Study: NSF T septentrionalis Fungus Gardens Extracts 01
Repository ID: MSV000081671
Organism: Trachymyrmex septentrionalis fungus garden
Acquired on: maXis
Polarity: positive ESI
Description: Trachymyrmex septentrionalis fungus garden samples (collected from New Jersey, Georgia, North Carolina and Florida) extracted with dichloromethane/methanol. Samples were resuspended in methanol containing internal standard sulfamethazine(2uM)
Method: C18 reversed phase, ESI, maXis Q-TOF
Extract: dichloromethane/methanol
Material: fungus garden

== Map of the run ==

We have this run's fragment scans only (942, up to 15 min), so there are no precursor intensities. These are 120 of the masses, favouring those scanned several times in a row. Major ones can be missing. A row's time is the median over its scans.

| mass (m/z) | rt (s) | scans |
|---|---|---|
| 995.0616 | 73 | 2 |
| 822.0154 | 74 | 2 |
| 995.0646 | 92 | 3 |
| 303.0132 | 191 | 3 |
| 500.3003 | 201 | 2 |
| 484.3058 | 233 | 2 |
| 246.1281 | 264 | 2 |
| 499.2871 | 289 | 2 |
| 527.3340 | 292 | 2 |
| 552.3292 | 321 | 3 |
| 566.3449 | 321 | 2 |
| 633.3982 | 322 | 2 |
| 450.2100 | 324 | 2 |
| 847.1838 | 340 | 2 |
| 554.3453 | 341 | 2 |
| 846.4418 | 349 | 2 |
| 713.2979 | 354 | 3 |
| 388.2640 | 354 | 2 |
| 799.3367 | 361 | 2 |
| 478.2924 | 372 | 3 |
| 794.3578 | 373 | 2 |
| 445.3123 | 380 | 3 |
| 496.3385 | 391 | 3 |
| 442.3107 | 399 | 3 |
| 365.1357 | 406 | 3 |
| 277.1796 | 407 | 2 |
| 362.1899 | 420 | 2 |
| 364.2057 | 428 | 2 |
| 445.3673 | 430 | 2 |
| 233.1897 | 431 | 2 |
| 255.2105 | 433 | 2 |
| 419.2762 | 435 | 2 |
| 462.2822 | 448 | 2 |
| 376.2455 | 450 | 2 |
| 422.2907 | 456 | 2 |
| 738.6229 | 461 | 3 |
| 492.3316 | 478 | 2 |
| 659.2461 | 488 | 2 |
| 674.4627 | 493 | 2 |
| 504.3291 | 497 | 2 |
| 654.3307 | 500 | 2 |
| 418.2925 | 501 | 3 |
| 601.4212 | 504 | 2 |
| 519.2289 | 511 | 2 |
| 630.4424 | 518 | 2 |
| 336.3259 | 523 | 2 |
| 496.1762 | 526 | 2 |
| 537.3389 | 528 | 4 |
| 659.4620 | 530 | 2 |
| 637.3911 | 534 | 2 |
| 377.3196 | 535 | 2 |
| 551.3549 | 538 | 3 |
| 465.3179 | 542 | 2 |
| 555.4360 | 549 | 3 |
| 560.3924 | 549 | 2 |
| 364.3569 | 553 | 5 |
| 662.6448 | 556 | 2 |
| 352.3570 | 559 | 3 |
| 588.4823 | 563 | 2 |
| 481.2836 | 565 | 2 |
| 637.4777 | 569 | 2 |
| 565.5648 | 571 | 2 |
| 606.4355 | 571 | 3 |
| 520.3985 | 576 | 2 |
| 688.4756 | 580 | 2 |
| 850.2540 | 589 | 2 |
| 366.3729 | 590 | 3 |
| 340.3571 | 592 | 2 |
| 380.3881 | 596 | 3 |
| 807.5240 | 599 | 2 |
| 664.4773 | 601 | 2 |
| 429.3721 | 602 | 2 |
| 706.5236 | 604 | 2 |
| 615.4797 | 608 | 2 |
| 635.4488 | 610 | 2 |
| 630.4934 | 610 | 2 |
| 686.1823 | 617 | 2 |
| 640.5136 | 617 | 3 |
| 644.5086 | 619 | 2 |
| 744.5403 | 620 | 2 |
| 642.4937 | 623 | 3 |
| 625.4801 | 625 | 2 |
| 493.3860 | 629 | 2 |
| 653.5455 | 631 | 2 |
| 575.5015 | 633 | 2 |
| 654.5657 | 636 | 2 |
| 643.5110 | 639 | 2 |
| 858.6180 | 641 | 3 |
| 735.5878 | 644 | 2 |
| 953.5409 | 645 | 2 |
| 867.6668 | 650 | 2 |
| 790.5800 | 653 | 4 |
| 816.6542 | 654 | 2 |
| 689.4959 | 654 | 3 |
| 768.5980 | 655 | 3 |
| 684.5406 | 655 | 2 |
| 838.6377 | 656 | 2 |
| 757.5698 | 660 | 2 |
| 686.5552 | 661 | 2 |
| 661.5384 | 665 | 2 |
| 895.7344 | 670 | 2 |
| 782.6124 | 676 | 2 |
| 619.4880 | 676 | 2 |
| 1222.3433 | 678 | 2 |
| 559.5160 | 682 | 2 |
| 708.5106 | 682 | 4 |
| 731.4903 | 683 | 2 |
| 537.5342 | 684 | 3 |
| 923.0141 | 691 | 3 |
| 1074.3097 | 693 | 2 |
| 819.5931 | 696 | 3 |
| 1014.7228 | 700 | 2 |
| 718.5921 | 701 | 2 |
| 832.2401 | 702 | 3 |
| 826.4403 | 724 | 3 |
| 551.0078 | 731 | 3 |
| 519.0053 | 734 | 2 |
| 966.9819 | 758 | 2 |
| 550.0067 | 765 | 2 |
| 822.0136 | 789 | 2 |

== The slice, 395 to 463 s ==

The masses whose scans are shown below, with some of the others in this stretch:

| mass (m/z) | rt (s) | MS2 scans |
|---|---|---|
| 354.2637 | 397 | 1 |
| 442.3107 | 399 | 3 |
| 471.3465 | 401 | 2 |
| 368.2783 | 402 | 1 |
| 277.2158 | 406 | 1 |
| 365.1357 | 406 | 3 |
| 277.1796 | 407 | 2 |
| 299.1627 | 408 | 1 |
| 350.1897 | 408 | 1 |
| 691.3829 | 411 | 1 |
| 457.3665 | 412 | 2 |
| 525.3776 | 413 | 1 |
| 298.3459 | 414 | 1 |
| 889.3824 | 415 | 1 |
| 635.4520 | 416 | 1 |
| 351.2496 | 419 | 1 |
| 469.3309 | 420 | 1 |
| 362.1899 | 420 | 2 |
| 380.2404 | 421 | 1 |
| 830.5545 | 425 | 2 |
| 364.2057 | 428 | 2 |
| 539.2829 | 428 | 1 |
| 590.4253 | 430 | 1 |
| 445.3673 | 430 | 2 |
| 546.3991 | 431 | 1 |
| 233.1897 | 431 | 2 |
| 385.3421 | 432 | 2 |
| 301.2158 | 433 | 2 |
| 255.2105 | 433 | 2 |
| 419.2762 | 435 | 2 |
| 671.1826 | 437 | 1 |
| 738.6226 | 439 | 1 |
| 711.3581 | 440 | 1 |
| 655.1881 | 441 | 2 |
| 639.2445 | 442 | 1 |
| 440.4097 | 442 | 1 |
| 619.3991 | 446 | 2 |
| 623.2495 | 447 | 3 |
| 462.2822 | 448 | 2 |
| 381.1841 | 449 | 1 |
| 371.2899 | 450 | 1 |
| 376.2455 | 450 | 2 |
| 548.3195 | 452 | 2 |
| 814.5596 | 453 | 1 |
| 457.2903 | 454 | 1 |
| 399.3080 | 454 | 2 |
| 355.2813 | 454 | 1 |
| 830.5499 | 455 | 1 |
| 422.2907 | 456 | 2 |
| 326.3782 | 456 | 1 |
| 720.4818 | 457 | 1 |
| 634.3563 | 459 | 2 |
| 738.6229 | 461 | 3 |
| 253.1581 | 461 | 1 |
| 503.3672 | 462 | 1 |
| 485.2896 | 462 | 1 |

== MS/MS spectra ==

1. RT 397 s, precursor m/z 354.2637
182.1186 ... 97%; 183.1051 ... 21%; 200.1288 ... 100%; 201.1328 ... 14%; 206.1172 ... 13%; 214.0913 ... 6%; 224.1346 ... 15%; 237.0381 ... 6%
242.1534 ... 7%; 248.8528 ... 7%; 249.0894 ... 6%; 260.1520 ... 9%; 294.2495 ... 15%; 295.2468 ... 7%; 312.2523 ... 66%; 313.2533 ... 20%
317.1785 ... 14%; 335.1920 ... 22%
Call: Composition C20H36NO4+; not identified further. A better scan would help confirm this.

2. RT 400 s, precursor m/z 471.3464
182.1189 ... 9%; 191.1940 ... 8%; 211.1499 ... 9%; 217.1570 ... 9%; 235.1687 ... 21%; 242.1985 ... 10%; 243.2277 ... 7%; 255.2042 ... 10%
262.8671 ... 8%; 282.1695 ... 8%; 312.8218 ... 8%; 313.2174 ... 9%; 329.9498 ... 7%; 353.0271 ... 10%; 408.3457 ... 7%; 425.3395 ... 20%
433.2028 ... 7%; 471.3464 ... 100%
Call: Composition C30H47O4+; not identified further.

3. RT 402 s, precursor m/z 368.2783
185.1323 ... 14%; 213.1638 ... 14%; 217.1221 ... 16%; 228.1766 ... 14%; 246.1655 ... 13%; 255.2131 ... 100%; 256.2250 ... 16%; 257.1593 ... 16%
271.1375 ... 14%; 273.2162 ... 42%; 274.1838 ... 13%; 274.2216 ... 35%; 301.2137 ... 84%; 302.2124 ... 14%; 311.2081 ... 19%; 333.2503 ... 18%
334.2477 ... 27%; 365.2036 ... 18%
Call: Tentative composition C21H38NO4+.

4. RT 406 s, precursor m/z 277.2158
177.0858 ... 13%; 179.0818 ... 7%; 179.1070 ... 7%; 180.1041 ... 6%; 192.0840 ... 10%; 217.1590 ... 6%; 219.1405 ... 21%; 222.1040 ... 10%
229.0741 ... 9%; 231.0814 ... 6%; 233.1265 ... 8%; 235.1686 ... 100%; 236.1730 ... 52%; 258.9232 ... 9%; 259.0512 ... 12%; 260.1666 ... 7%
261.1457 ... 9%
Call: Tentative composition C18H29O2+.

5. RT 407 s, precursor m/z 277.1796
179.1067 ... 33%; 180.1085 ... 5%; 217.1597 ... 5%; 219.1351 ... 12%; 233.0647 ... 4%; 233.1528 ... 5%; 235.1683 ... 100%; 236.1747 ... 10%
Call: Ion C17H25O3+, likely [M+H]+ of C17H24O3; structure open. A better scan would help confirm this.
Peak assignments:
- 235.1683 C15H23O2+ (loss of C2H2O)
- 233.1528 C15H21O2+ (loss of C2H4O)
- 179.1067 C11H15O2+ (loss of C6H10O)
Possible structures for C17H24O3 [M+H]+ (probability):
- 0.10 (2,6-ditert-butyl-4-formylphenyl) acetate, CC(=O)Oc1c(C(C)(C)C)cc(C=O)cc1C(C)(C)C
- 0.90 other

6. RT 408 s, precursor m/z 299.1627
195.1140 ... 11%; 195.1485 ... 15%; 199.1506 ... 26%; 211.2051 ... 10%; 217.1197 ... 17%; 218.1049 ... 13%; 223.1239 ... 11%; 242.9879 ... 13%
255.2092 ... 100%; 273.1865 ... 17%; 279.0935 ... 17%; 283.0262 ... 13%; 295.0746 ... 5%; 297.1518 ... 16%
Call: Appears at about the same time as scan 5, and together they fit one molecule, C17H24O3, as [M+H]+ there and [M+Na]+ here. That would make the ion C17H24NaO3+.

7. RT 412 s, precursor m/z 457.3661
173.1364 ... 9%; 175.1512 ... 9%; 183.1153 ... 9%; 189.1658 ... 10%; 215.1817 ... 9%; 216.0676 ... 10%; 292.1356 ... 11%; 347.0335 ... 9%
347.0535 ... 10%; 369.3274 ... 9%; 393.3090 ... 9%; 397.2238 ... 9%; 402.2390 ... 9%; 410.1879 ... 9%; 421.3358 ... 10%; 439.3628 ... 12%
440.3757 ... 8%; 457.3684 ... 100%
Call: Tentative composition C30H49O3+.

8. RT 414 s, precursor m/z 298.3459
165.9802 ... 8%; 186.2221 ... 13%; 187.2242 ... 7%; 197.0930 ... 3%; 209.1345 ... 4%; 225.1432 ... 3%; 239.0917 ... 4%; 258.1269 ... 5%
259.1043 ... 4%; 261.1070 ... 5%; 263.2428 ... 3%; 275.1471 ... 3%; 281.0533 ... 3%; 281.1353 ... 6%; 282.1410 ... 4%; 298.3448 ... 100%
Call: Tentative composition C20H44N+.

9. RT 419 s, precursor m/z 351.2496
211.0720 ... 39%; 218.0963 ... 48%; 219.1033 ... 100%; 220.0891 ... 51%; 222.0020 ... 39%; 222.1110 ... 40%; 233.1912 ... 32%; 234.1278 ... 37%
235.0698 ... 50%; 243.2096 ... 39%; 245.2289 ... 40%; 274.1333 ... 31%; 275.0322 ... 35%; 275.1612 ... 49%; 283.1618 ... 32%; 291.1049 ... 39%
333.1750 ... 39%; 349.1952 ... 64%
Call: Tentative composition C19H36NaO4+. Another ion of the same compound would help confirm this.

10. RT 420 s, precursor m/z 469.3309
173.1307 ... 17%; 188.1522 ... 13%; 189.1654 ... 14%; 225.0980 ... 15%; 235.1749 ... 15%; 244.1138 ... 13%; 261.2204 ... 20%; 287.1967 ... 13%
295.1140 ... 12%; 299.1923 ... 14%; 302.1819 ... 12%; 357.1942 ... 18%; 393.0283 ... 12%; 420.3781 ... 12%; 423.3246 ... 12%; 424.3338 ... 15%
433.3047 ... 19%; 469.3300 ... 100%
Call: Composition C30H45O4+; not identified further.

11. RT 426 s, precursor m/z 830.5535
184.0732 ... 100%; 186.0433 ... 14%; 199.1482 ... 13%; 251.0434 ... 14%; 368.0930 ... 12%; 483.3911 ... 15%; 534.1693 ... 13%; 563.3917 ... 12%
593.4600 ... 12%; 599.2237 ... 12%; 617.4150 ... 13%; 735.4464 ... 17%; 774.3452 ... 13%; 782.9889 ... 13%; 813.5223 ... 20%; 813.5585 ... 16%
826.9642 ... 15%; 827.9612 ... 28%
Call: Tentative composition C44H81NO11P+.

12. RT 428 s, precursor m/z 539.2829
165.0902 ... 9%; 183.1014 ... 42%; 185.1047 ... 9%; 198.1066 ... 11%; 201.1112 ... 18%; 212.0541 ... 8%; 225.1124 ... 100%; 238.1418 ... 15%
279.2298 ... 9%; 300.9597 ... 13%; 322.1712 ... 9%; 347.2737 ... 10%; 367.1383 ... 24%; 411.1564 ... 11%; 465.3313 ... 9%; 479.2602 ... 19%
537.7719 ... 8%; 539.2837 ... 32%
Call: Tentative composition C26H44NaO10+. A better scan would help confirm this.
Peak assignments:
- 539.2837 C26H44NaO10+ precursor
- 479.2602 C24H40NaO8+ (loss of C2H4O2)
- 279.2298 C16H32NaO2+
- 225.1124 C12H17O4+
- 201.1112 C10H17O4+
- 183.1014 C10H15O3+
- 165.0902 C10H13O2+

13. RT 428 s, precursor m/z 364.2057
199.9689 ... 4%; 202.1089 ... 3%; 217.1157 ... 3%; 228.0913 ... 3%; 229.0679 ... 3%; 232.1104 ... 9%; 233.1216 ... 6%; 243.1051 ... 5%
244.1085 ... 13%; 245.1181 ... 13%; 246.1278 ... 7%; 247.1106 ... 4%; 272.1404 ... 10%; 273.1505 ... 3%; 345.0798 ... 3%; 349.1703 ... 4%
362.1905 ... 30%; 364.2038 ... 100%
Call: Tentative composition C27H26N+.

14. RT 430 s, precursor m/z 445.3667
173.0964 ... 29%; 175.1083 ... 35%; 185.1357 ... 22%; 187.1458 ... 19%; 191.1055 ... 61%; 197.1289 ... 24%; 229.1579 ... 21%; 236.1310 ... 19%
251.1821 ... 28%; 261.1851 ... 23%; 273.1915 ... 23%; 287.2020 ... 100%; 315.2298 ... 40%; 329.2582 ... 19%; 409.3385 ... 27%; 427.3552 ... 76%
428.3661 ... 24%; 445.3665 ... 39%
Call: Tentative composition C29H49O3+.

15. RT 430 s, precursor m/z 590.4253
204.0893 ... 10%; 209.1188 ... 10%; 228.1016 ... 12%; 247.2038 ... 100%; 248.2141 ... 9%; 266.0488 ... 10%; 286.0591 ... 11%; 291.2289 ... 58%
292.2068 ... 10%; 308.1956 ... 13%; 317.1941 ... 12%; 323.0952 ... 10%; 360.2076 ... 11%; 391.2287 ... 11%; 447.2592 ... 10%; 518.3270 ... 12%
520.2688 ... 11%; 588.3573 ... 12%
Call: Tentative composition C31H60NO9+. A better scan would help confirm this.

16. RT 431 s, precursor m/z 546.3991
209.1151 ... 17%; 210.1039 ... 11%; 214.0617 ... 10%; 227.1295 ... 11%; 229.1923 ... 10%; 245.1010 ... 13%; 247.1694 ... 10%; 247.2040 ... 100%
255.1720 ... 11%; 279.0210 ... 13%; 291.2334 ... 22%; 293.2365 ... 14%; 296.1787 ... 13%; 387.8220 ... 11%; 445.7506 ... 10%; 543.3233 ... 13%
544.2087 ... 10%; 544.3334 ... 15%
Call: Tentative composition C29H56NO8+. A better scan would help confirm this.

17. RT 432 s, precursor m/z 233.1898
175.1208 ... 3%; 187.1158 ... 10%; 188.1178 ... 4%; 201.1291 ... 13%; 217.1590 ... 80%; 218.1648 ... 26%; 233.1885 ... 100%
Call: Ion C16H25O+, likely [M+H]+ of C16H24O; structure open. A better scan would help confirm this.
Peak assignments:
- 233.1885 C16H25O+ precursor
- 217.1590 C15H21O+ (loss of CH4)

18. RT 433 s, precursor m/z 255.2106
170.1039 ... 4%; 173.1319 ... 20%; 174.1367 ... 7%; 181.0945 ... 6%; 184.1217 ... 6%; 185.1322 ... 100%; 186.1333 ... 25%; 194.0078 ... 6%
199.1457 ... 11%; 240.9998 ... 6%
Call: Tentative composition C19H27+. May be an in-source fragment.
Peak assignments:
- 185.1322 C14H17+ (loss of C5H10)
- 173.1319 C13H17+ (loss of C6H10)

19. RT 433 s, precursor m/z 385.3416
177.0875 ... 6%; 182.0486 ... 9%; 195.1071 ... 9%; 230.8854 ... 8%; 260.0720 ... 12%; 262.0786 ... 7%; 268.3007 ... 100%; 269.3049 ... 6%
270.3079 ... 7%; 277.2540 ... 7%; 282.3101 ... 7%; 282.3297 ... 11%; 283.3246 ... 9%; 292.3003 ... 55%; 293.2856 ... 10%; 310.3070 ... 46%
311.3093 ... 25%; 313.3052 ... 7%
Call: Tentative composition C22H45N2O3+. A better scan would help confirm this.
Peak assignments:
- 292.3003 C20H38N+ (loss of C2H7NO3)
- 268.3007 C18H38N+

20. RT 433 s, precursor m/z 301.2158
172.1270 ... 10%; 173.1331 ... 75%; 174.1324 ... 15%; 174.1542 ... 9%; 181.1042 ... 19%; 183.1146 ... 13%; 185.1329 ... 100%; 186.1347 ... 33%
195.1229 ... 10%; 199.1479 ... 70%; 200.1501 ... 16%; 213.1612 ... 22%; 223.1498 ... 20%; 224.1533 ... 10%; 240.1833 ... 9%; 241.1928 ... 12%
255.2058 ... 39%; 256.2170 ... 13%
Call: Ion C20H29O2+, likely [M+H]+ of C20H28O2; structure open. A better scan would help confirm this.
Peak assignments:
- 199.1479 C15H19+
- 185.1329 C14H17+
- 173.1331 C13H17+
Possible structures for C20H28O2 [M+H]+ (probability):
- 0.23 dehydroabietic acid, CC(C)c1ccc2c(c1)CCC1C(C)(C(=O)O)CCCC21C
- 0.08 CC(C)c1ccc2c(c1)CCC1C(C)(OC=O)CCCC21C
- 0.04 C=C1CC2C1CC=C1C2CCC2C(C)(C(=O)O)CCCC12C
- 0.65 other

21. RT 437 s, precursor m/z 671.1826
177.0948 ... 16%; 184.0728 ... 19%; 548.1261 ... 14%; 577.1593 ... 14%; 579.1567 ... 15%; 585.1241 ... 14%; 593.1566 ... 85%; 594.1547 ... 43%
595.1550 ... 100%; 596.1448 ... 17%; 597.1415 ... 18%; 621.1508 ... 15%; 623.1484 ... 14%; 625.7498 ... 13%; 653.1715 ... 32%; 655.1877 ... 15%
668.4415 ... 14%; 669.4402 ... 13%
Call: Mass differences fit H2O to 653.1715. Ranked ion formulas (unconfirmed): C29H34F2N2O12P+, score 0.50. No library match.

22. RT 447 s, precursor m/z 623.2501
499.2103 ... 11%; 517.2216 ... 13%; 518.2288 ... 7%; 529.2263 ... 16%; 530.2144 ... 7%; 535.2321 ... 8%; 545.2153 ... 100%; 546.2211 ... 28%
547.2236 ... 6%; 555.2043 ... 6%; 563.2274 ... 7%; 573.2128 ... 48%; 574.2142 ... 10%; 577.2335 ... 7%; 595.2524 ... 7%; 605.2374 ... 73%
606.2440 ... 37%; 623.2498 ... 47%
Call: Ion C35H35N4O7+, likely [M+H]+ of C35H34N4O7; structure open. Class: Tetrapyrroles and derivatives.
Peak assignments:
- 623.2498 C35H35N4O7+ precursor
- 606.2440 C35H34N4O6+•
- 605.2374 C35H33N4O6+ (loss of H2O)
- 595.2524 C34H35N4O6+ (loss of CO)
- 573.2128 C34H29N4O5+
- 563.2274 C33H31N4O5+ (loss of C2H4O2)
- 555.2043 C34H27N4O4+
- 535.2321 C32H31N4O4+ (loss of C3H4O3)
- 518.2288 C29H32N3O6+

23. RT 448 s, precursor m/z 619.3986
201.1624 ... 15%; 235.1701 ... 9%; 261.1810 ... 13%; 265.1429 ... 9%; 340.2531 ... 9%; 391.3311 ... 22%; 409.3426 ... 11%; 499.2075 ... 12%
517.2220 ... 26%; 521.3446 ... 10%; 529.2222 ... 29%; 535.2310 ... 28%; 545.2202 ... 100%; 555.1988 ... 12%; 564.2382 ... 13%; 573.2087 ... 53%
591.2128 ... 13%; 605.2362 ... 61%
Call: Tentative composition C39H55O6+. Much of the strong signal is not assigned to this ion.

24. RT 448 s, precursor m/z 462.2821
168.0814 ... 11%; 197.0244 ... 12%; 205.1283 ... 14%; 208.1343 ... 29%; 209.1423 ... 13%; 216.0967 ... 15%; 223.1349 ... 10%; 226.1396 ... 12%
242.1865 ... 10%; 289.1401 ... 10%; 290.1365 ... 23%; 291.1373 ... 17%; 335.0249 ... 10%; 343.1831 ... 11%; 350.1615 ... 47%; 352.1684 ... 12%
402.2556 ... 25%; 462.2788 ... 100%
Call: Formula: undetermined. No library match.

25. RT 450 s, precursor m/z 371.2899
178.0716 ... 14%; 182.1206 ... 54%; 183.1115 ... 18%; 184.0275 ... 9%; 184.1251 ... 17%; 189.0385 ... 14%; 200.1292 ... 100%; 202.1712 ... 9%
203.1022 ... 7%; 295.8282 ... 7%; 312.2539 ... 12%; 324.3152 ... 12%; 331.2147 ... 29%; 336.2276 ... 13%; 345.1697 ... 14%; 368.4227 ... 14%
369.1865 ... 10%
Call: Tentative composition C20H39N2O4+. Another ion of the same compound would help confirm this. Much of the strong signal is not assigned to this ion.

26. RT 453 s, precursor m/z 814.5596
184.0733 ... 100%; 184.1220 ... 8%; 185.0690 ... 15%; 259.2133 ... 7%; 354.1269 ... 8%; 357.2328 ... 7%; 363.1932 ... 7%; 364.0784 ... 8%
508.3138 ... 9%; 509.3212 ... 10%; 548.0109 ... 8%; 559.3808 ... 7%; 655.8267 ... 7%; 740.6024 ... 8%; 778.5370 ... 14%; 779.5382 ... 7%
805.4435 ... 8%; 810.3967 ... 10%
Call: Tentative composition C44H81NO10P+. Class: Glycerophospholipids.
Peak assignments:
- 778.5370 C44H77NO8P+ (loss of 2 H2O)
- 509.3212 C25H50O8P+
- 364.0784 C13H19NO9P+
- 363.1932 C17H32O6P+
- 185.0690 C8H11NO4+•
- 184.0733 C5H15NO4P+

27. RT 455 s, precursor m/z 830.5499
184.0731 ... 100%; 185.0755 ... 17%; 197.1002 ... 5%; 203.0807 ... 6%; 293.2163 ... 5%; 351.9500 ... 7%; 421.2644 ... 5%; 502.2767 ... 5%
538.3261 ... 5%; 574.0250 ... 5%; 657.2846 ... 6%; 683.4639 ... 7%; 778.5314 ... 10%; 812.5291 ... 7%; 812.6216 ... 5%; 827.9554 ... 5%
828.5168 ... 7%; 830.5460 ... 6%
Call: Tentative composition C44H81NO11P+. A better scan would help confirm this.
Peak assignments:
- 830.5460 C44H81NO11P+ precursor
- 683.4639 C38H68O8P+
- 502.2767 C21H45NO10P+
- 184.0731 C5H15NO4P+

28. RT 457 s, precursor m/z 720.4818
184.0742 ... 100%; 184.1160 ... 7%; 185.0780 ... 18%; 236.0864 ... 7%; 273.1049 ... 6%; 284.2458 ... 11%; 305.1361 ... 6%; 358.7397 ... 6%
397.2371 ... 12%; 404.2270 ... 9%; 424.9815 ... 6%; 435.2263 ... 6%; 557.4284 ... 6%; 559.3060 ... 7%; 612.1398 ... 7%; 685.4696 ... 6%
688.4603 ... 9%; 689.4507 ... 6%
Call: Composition C37H71NO10P+; not identified further. A better scan would help confirm this.

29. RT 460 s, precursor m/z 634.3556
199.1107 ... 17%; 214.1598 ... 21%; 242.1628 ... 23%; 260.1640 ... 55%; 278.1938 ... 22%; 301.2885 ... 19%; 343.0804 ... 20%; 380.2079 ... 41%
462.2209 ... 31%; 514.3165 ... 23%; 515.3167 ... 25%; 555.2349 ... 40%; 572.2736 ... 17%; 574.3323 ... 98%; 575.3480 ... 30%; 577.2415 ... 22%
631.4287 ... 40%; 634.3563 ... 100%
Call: Tentative composition C30H48N7O8+. This spectrum alone may not be enough to confirm it.
Peak assignments:
- 634.3563 C30H48N7O8+ precursor
- 574.3323 C28H44N7O6+ (loss of C2H4O2)
- 515.3167 C23H43N6O7+
- 514.3165 C28H42N4O5+•
- 343.0804 C18H15O7+
- 301.2885 C22H37+
- 278.1938 C9H24N7O3+
- 260.1640 C16H22NO2+
- 214.1598 C15H20N+
- 199.1107 C14H15O+

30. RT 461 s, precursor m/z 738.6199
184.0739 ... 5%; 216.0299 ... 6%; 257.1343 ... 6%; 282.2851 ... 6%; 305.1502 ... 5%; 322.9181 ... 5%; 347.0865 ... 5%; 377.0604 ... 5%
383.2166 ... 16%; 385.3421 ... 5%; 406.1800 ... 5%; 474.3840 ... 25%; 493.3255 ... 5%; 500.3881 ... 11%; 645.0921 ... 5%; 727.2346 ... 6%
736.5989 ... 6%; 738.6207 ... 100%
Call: Tentative composition C44H84NO7+. A better scan would help confirm this.

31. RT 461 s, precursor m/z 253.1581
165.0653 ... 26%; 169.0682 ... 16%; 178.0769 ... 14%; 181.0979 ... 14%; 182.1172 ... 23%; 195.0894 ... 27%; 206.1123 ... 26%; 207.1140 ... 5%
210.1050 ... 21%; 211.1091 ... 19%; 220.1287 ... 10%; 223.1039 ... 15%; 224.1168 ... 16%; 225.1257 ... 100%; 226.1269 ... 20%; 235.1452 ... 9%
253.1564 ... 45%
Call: Composition C18H21O+; not identified further. A better scan would help confirm this. Much of the strong signal is not assigned to this ion.

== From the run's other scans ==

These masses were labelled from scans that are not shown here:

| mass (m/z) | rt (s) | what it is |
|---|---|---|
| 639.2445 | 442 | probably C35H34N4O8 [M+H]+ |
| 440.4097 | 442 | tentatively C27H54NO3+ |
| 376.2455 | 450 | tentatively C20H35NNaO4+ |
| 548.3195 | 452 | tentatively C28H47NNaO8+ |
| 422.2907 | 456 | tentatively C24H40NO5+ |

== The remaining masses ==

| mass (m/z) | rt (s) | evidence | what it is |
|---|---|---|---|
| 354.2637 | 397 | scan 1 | probably C20H36NO4+ |
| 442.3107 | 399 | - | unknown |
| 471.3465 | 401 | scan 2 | probably C30H47O4+ |
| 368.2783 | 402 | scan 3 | tentatively C21H38NO4+ |
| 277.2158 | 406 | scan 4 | tentatively C18H29O2+ |
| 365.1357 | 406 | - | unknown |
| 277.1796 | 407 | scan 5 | probably C17H24O3 [M+H]+ |
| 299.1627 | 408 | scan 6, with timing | probably [M+Na]+ of the molecule that gives 277.1796 (C17H24O3) |
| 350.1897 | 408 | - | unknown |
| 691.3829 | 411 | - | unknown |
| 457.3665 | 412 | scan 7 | tentatively C30H49O3+ |
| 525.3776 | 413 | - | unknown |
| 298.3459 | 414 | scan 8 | tentatively C20H44N+ |
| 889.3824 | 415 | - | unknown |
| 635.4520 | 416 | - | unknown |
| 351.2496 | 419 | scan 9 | tentatively C19H36NaO4+ |
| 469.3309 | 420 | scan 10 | probably C30H45O4+ |
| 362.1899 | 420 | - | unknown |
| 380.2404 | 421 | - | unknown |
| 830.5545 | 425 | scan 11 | tentatively C44H81NO11P+ |
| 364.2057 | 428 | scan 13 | tentatively C27H26N+ |
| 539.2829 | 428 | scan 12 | tentatively C26H44NaO10+ |
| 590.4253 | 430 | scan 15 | tentatively C31H60NO9+ |
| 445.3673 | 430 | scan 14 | tentatively C29H49O3+ |
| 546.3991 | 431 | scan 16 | tentatively C29H56NO8+ |
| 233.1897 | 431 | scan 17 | probably C16H24O [M+H]+ |
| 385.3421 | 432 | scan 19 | tentatively C22H45N2O3+ |
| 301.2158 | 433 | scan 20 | probably C20H28O2 [M+H]+ |
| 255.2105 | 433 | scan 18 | tentatively C19H27+ |
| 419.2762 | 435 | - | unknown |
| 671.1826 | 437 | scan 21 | unknown |
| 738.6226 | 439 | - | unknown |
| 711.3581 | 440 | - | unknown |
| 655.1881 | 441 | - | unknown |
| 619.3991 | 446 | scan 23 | tentatively C39H55O6+ (the spectrum may be mixed) |
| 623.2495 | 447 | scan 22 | probably C35H34N4O7 [M+H]+ |
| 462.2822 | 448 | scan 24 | unknown |
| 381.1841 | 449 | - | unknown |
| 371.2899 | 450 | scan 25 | tentatively C20H39N2O4+ (the spectrum may be mixed) |
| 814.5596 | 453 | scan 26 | tentatively C44H81NO10P+ |
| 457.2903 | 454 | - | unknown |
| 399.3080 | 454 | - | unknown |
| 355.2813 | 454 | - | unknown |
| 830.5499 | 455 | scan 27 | tentatively C44H81NO11P+ |
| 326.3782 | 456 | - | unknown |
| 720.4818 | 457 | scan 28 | probably C37H71NO10P+ |
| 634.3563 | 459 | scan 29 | tentatively C30H48N7O8+ |
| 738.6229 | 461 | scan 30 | tentatively C44H84NO7+ |
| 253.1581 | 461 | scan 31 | probably C18H21O+ (the spectrum may be mixed) |
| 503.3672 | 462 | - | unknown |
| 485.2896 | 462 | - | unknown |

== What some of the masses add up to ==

- At 407 s, 2 masses probably come from one molecule, C17H24O3: 277.1796 [M+H]+ and 299.1627 [M+Na]+.